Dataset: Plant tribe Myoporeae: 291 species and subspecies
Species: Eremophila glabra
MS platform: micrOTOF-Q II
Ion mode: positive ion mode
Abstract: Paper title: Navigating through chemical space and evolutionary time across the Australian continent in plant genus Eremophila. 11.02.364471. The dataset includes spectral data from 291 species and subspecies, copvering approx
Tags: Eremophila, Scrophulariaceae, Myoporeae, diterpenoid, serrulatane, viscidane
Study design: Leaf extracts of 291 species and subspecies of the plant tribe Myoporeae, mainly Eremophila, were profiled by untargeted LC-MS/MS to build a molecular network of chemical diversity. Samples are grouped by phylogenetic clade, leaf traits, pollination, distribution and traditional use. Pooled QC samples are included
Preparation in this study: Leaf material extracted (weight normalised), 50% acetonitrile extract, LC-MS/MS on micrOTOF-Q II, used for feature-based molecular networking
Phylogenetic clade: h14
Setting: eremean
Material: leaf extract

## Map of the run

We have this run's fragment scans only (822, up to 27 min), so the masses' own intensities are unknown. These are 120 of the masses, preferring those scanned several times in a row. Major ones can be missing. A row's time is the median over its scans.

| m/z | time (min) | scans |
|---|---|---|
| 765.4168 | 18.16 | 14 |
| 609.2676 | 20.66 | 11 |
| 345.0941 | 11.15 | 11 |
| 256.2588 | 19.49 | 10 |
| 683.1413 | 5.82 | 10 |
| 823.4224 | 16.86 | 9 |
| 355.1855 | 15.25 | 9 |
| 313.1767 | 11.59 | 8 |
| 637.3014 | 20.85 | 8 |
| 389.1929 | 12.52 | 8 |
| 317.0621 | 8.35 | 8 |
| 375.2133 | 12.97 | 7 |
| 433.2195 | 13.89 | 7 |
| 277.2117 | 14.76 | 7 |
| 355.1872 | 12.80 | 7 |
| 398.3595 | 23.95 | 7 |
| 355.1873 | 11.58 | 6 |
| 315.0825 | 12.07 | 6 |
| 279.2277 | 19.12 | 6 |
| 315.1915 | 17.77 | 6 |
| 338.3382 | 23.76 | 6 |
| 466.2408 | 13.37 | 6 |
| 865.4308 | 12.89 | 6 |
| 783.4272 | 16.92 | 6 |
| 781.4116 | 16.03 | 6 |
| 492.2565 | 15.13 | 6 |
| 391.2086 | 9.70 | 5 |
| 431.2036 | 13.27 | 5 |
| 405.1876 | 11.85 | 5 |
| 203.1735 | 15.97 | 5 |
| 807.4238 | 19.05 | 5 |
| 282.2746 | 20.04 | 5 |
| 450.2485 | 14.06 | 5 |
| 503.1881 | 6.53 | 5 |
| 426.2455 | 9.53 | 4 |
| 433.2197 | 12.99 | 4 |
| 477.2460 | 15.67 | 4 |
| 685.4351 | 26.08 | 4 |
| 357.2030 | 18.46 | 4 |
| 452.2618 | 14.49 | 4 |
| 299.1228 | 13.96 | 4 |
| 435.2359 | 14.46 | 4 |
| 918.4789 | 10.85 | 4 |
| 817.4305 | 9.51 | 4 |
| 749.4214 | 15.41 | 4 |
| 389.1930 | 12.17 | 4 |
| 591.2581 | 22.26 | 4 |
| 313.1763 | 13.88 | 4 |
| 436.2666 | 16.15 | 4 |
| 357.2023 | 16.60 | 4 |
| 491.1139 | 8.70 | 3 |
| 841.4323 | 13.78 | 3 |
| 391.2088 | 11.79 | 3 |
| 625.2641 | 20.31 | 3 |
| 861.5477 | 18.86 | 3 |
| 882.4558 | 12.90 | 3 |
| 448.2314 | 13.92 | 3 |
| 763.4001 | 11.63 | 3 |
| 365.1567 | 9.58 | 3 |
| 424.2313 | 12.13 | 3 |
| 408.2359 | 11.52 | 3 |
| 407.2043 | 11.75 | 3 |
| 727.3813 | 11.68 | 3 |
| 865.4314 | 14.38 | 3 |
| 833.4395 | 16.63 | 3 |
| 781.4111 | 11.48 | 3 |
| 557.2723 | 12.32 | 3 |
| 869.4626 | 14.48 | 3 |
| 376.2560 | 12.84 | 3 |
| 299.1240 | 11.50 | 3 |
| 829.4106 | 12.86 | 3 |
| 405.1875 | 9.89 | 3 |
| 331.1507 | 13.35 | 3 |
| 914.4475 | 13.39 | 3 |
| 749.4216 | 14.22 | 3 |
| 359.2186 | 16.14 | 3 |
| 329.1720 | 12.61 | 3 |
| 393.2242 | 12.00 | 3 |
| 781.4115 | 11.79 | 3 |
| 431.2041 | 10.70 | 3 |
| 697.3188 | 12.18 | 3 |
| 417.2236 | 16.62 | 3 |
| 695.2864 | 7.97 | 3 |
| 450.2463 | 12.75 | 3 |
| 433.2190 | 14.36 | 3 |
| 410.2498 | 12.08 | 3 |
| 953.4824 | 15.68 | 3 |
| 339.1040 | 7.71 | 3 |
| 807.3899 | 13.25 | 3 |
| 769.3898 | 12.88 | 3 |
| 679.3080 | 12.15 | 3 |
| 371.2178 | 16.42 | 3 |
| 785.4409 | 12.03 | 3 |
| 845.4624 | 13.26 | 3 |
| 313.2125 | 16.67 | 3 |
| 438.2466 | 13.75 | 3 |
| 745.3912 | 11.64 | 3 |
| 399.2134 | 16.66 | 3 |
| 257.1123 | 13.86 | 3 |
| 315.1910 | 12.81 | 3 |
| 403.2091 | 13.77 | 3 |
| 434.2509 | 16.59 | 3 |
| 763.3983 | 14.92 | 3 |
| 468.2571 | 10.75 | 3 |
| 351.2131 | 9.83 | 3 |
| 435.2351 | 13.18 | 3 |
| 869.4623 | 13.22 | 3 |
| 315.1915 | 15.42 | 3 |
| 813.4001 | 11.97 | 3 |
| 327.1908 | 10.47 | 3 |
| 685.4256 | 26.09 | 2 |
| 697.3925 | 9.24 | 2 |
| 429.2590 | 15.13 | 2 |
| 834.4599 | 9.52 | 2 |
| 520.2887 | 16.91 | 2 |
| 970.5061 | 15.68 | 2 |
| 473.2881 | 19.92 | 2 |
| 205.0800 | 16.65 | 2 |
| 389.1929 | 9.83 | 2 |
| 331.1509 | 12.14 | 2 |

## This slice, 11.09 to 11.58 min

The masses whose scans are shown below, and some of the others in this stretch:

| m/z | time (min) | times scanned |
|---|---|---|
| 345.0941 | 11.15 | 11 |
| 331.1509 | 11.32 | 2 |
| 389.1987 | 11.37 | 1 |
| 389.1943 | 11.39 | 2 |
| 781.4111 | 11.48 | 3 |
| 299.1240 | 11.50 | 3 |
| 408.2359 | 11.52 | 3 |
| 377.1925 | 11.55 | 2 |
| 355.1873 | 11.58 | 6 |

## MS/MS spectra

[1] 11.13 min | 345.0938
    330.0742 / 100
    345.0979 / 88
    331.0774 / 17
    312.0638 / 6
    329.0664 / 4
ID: Ion formula probably C18H17O7+. This scan alone may not settle the call.

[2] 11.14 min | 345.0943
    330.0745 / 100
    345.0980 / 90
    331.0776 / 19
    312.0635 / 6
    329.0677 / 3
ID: Ion formula probably C18H17O7+. This scan alone may not settle the call.

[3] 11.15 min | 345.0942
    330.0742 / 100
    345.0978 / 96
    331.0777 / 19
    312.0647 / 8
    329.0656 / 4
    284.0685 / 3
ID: Ion formula probably C18H17O7+. This scan alone may not settle the call.

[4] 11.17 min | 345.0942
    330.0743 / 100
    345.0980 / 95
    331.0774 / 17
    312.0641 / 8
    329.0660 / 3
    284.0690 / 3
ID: Ion formula probably C18H17O7+. This scan alone may not settle the call.

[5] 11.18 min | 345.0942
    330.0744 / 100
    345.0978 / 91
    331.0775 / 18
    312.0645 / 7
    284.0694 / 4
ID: Ion formula probably C18H17O7+. This scan alone may not settle the call.

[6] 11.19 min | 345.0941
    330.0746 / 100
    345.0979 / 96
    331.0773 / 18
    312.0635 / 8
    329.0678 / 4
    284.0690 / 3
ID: Ion formula probably C18H17O7+. This scan alone may not settle the call.

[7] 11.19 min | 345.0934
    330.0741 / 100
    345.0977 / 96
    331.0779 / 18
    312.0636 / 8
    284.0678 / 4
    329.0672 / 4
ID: Ion formula probably C18H17O7+. This scan alone may not settle the call.

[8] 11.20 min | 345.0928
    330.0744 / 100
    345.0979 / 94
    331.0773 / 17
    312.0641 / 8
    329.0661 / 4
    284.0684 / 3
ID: Ion formula probably C18H17O7+. This scan alone may not settle the call.

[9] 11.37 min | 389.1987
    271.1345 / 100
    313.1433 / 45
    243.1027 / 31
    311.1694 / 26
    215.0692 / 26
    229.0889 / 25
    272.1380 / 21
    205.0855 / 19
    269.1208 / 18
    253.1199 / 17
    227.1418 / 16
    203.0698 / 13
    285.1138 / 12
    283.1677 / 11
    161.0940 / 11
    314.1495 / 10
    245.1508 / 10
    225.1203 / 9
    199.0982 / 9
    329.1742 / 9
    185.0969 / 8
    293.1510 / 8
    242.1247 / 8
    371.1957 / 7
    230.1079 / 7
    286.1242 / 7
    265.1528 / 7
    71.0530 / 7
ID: Ion formula probably C22H29O6+. This scan alone may not settle the call.
Structure candidates for C22H28O6 [M+H]+, most likely first:
- CC(=O)OC1CCC2(C)C(=C(O)C(=O)c3cc(C(C)(C)O)c(O)cc32)C1(C)C (0.13)
- other (0.87)
Fragment ions:
- m/z 185.0969 C13H13O+
- m/z 199.0982 C10H15O4+ (C12H14O2 lost)
- m/z 203.0698 C12H11O3+ (C10H18O3 lost)
- m/z 205.0855 C12H13O3+ (C10H16O3 lost)
- m/z 215.0692 C13H11O3+ (C9H18O3 lost)
- m/z 227.1418 C16H19O+ (C6H10O5 lost)
- m/z 243.1027 C15H15O3+ (C7H14O3 lost)
- m/z 245.1508 C16H21O2+ (C6H8O4 lost)
- m/z 253.1199 C17H17O2+ (C5H12O4 lost)
- m/z 271.1345 C17H19O3+ (C5H10O3 lost)
- m/z 283.1677 C19H23O2+ (C3H6O4 lost)
- m/z 285.1138 C17H17O4+ (C5H12O2 lost)
- m/z 293.1510 C20H21O2+
- m/z 313.1433 C19H21O4+ (C3H8O2 lost)
- m/z 329.1742 C20H25O4+ (C2H4O2 lost)

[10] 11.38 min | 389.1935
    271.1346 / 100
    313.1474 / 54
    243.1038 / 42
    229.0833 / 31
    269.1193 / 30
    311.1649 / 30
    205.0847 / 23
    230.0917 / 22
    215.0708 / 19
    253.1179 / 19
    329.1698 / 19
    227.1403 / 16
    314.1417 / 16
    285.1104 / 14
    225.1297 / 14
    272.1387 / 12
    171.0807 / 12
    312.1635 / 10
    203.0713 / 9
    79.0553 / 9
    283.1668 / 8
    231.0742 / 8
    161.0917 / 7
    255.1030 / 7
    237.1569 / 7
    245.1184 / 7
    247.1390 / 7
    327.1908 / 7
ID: Ion formula probably C22H29O6+. This scan alone may not settle the call.
Structure candidates for C22H28O6 [M+H]+, most likely first:
- CC(=O)OC1CCC2(C)C(=C(O)C(=O)c3cc(C(C)(C)O)c(O)cc32)C1(C)C (0.13)
- other (0.87)
Fragment ions:
- m/z 79.0553 C6H7+
- m/z 171.0807 C12H11O+
- m/z 203.0713 C12H11O3+ (C10H18O3 lost)
- m/z 205.0847 C12H13O3+ (C10H16O3 lost)
- m/z 215.0708 C13H11O3+ (C9H18O3 lost)
- m/z 225.1297 C16H17O+ (C6H12O5 lost)
- m/z 227.1403 C16H19O+ (C6H10O5 lost)
- m/z 229.0833 C14H13O3+ (C8H16O3 lost)
- m/z 243.1038 C15H15O3+ (C7H14O3 lost)
- m/z 245.1184 C15H17O3+ (C7H12O3 lost)
- m/z 255.1030 C16H15O3+ (C6H14O3 lost)
- m/z 269.1193 C17H17O3+ (C5H12O3 lost)
- m/z 271.1346 C17H19O3+ (C5H10O3 lost)
- m/z 283.1668 C19H23O2+ (C3H6O4 lost)
- m/z 285.1104 C17H17O4+ (C5H12O2 lost)
- m/z 311.1649 C20H23O3+ (C2H6O3 lost)

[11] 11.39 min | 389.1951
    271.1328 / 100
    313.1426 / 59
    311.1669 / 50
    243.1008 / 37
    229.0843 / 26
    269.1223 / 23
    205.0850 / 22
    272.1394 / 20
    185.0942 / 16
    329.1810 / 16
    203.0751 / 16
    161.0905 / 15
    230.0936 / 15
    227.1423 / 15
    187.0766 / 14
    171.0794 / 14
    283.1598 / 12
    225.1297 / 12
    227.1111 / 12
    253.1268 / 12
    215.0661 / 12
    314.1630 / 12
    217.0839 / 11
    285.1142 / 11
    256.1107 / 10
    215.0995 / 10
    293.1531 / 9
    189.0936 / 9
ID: Ion C22H29O6+, likely [M+H]+ of C22H28O6; structure open.
Structure candidates for C22H28O6 [M+H]+, most likely first:
- CC(=O)OC1CCC2(C)C(=C(O)C(=O)c3cc(C(C)(C)O)c(O)cc32)C1(C)C (0.20)
- other (0.80)
Fragment ions:
- m/z 171.0794 C12H11O+
- m/z 185.0942 C13H13O+
- m/z 187.0766 C12H11O2+
- m/z 205.0850 C12H13O3+ (C10H16O3 lost)
- m/z 217.0839 C13H13O3+ (C9H16O3 lost)
- m/z 225.1297 C16H17O+ (C6H12O5 lost)
- m/z 227.1423 C16H19O+ (C6H10O5 lost)
- m/z 229.0843 C14H13O3+ (C8H16O3 lost)
- m/z 243.1008 C15H15O3+ (C7H14O3 lost)
- m/z 271.1328 C17H19O3+ (C5H10O3 lost)
- m/z 285.1142 C17H17O4+ (C5H12O2 lost)
- m/z 293.1531 C20H21O2+
- m/z 311.1669 C20H23O3+ (C2H6O3 lost)
- m/z 313.1426 C19H21O4+ (C3H8O2 lost)

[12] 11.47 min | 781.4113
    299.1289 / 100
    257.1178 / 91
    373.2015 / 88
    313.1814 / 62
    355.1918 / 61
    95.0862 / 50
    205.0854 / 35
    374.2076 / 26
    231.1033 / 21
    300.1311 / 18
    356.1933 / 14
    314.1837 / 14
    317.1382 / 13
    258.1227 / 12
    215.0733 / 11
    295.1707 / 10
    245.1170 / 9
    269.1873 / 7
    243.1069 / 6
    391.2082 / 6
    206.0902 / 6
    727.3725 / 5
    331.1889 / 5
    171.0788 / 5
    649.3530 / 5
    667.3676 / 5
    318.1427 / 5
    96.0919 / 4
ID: Ion formula probably C44H61O12+.
Fragment ions:
- m/z 95.0862 C7H11+
- m/z 171.0788 C12H11O+
- m/z 205.0854 C12H13O3+
- m/z 231.1033 C14H15O3+
- m/z 243.1069 C8H19O8+
- m/z 245.1170 C15H17O3+
- m/z 257.1178 C16H17O3+
- m/z 269.1873 C19H25O+
- m/z 295.1707 C20H23O2+
- m/z 299.1289 C18H19O4+
- m/z 313.1814 C20H25O3+
- m/z 317.1382 C18H21O5+
- m/z 331.1889 C20H27O4+
- m/z 373.2015 C22H29O5+
- m/z 727.3725 C40H55O12+ (C4H6 lost)

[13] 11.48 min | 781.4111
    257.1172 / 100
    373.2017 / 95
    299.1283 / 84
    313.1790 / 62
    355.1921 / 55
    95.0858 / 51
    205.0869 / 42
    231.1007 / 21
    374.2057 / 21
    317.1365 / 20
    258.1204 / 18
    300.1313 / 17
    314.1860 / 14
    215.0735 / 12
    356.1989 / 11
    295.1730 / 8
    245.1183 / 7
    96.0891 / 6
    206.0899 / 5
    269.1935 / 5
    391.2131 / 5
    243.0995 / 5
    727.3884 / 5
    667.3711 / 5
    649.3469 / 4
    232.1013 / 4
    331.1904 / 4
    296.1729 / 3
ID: Ion formula probably C44H61O12+.
Fragment ions:
- m/z 95.0858 C7H11+
- m/z 205.0869 C12H13O3+
- m/z 215.0735 C6H15O8+
- m/z 231.1007 C14H15O3+
- m/z 243.0995 C15H15O3+
- m/z 245.1183 C15H17O3+
- m/z 257.1172 C16H17O3+
- m/z 295.1730 C13H27O7+
- m/z 299.1283 C18H19O4+
- m/z 313.1790 C20H25O3+
- m/z 317.1365 C18H21O5+
- m/z 373.2017 C22H29O5+
- m/z 391.2131 C22H31O6+
- m/z 667.3711 C35H55O12+ (C9H6 lost)
- m/z 727.3884 C44H55O9+ (3 H2O lost)

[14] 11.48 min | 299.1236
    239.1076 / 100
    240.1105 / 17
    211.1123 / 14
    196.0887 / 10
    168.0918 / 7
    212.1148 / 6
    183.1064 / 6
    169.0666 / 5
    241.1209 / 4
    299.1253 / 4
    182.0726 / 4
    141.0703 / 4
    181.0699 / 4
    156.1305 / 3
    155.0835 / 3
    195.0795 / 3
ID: Ion formula probably C18H19O4+.
Fragment ions:
- m/z 169.0666 C12H9O+ (C6H10O3 lost)
- m/z 211.1123 C15H15O+ (C3H4O3 lost)
- m/z 239.1076 C16H15O2+ (C2H4O2 lost)
- m/z 241.1209 C16H17O2+ (C2H2O2 lost)
- m/z 299.1253 C18H19O4+ (precursor)

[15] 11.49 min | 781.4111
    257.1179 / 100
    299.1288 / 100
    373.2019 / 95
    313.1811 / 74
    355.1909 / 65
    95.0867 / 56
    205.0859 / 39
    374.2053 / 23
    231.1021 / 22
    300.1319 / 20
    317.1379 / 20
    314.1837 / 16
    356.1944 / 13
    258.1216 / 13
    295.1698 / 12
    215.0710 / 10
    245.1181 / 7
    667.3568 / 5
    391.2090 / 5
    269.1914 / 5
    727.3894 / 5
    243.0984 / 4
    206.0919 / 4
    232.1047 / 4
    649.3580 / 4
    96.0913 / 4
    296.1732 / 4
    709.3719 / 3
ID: Ion formula probably C44H61O12+.
Fragment ions:
- m/z 95.0867 C7H11+
- m/z 205.0859 C12H13O3+
- m/z 215.0710 C13H11O3+
- m/z 231.1021 C14H15O3+
- m/z 245.1181 C15H17O3+
- m/z 257.1179 C16H17O3+
- m/z 269.1914 C19H25O+
- m/z 295.1698 C20H23O2+
- m/z 299.1288 C18H19O4+
- m/z 313.1811 C20H25O3+
- m/z 317.1379 C18H21O5+
- m/z 355.1909 C22H27O4+
- m/z 373.2019 C22H29O5+
- m/z 667.3568 C42H51O7+
- m/z 727.3894 C44H55O9+ (3 H2O lost)

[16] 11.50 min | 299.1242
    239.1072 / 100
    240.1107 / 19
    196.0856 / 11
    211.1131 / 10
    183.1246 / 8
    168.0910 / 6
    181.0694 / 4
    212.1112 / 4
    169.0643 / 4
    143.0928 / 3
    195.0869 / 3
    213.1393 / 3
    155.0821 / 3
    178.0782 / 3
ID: Ion formula probably C18H19O4+.
Fragment ions:
- m/z 211.1131 C15H15O+ (C3H4O3 lost)
- m/z 239.1072 C16H15O2+ (C2H4O2 lost)

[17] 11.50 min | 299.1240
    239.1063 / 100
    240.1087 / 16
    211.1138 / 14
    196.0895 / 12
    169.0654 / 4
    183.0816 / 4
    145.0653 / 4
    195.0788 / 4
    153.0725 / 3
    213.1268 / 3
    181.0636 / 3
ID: Ion formula probably C18H19O4+.
Fragment ions:
- m/z 169.0654 C12H9O+ (C6H10O3 lost)
- m/z 211.1138 C15H15O+ (C3H4O3 lost)
- m/z 239.1063 C16H15O2+ (C2H4O2 lost)

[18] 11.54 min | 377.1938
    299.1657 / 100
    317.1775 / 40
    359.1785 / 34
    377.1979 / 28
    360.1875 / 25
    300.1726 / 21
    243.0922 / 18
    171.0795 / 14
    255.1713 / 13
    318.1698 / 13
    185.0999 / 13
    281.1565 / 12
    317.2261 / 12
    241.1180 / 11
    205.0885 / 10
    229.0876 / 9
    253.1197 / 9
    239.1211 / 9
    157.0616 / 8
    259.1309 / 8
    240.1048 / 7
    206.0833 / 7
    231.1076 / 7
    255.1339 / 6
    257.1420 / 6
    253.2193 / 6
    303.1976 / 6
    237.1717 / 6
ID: Ion formula probably C21H29O6+.
Fragment ions:
- m/z 171.0795 C12H11O+
- m/z 229.0876 C14H13O3+ (C7H16O3 lost)
- m/z 255.1713 C18H23O+ (C3H6O5 lost)
- m/z 259.1309 C16H19O3+ (C5H10O3 lost)
- m/z 281.1565 C19H21O2+
- m/z 299.1657 C19H23O3+ (C2H6O3 lost)
- m/z 303.1976 C19H27O3+ (C2H2O3 lost)
- m/z 317.1775 C19H25O4+ (C2H4O2 lost)
- m/z 377.1979 C21H29O6+ (precursor)

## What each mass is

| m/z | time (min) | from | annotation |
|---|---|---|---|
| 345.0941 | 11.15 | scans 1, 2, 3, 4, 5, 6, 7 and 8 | tentatively C18H17O7+ |
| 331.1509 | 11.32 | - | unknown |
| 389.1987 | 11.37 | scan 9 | tentatively C22H29O6+ |
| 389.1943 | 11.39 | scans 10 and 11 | probably C22H28O6 [M+H]+ |
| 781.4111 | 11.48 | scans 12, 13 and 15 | tentatively C44H61O12+ |
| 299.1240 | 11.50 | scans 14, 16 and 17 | tentatively C18H19O4+ |
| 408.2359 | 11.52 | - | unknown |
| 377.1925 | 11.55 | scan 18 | tentatively C21H29O6+ |
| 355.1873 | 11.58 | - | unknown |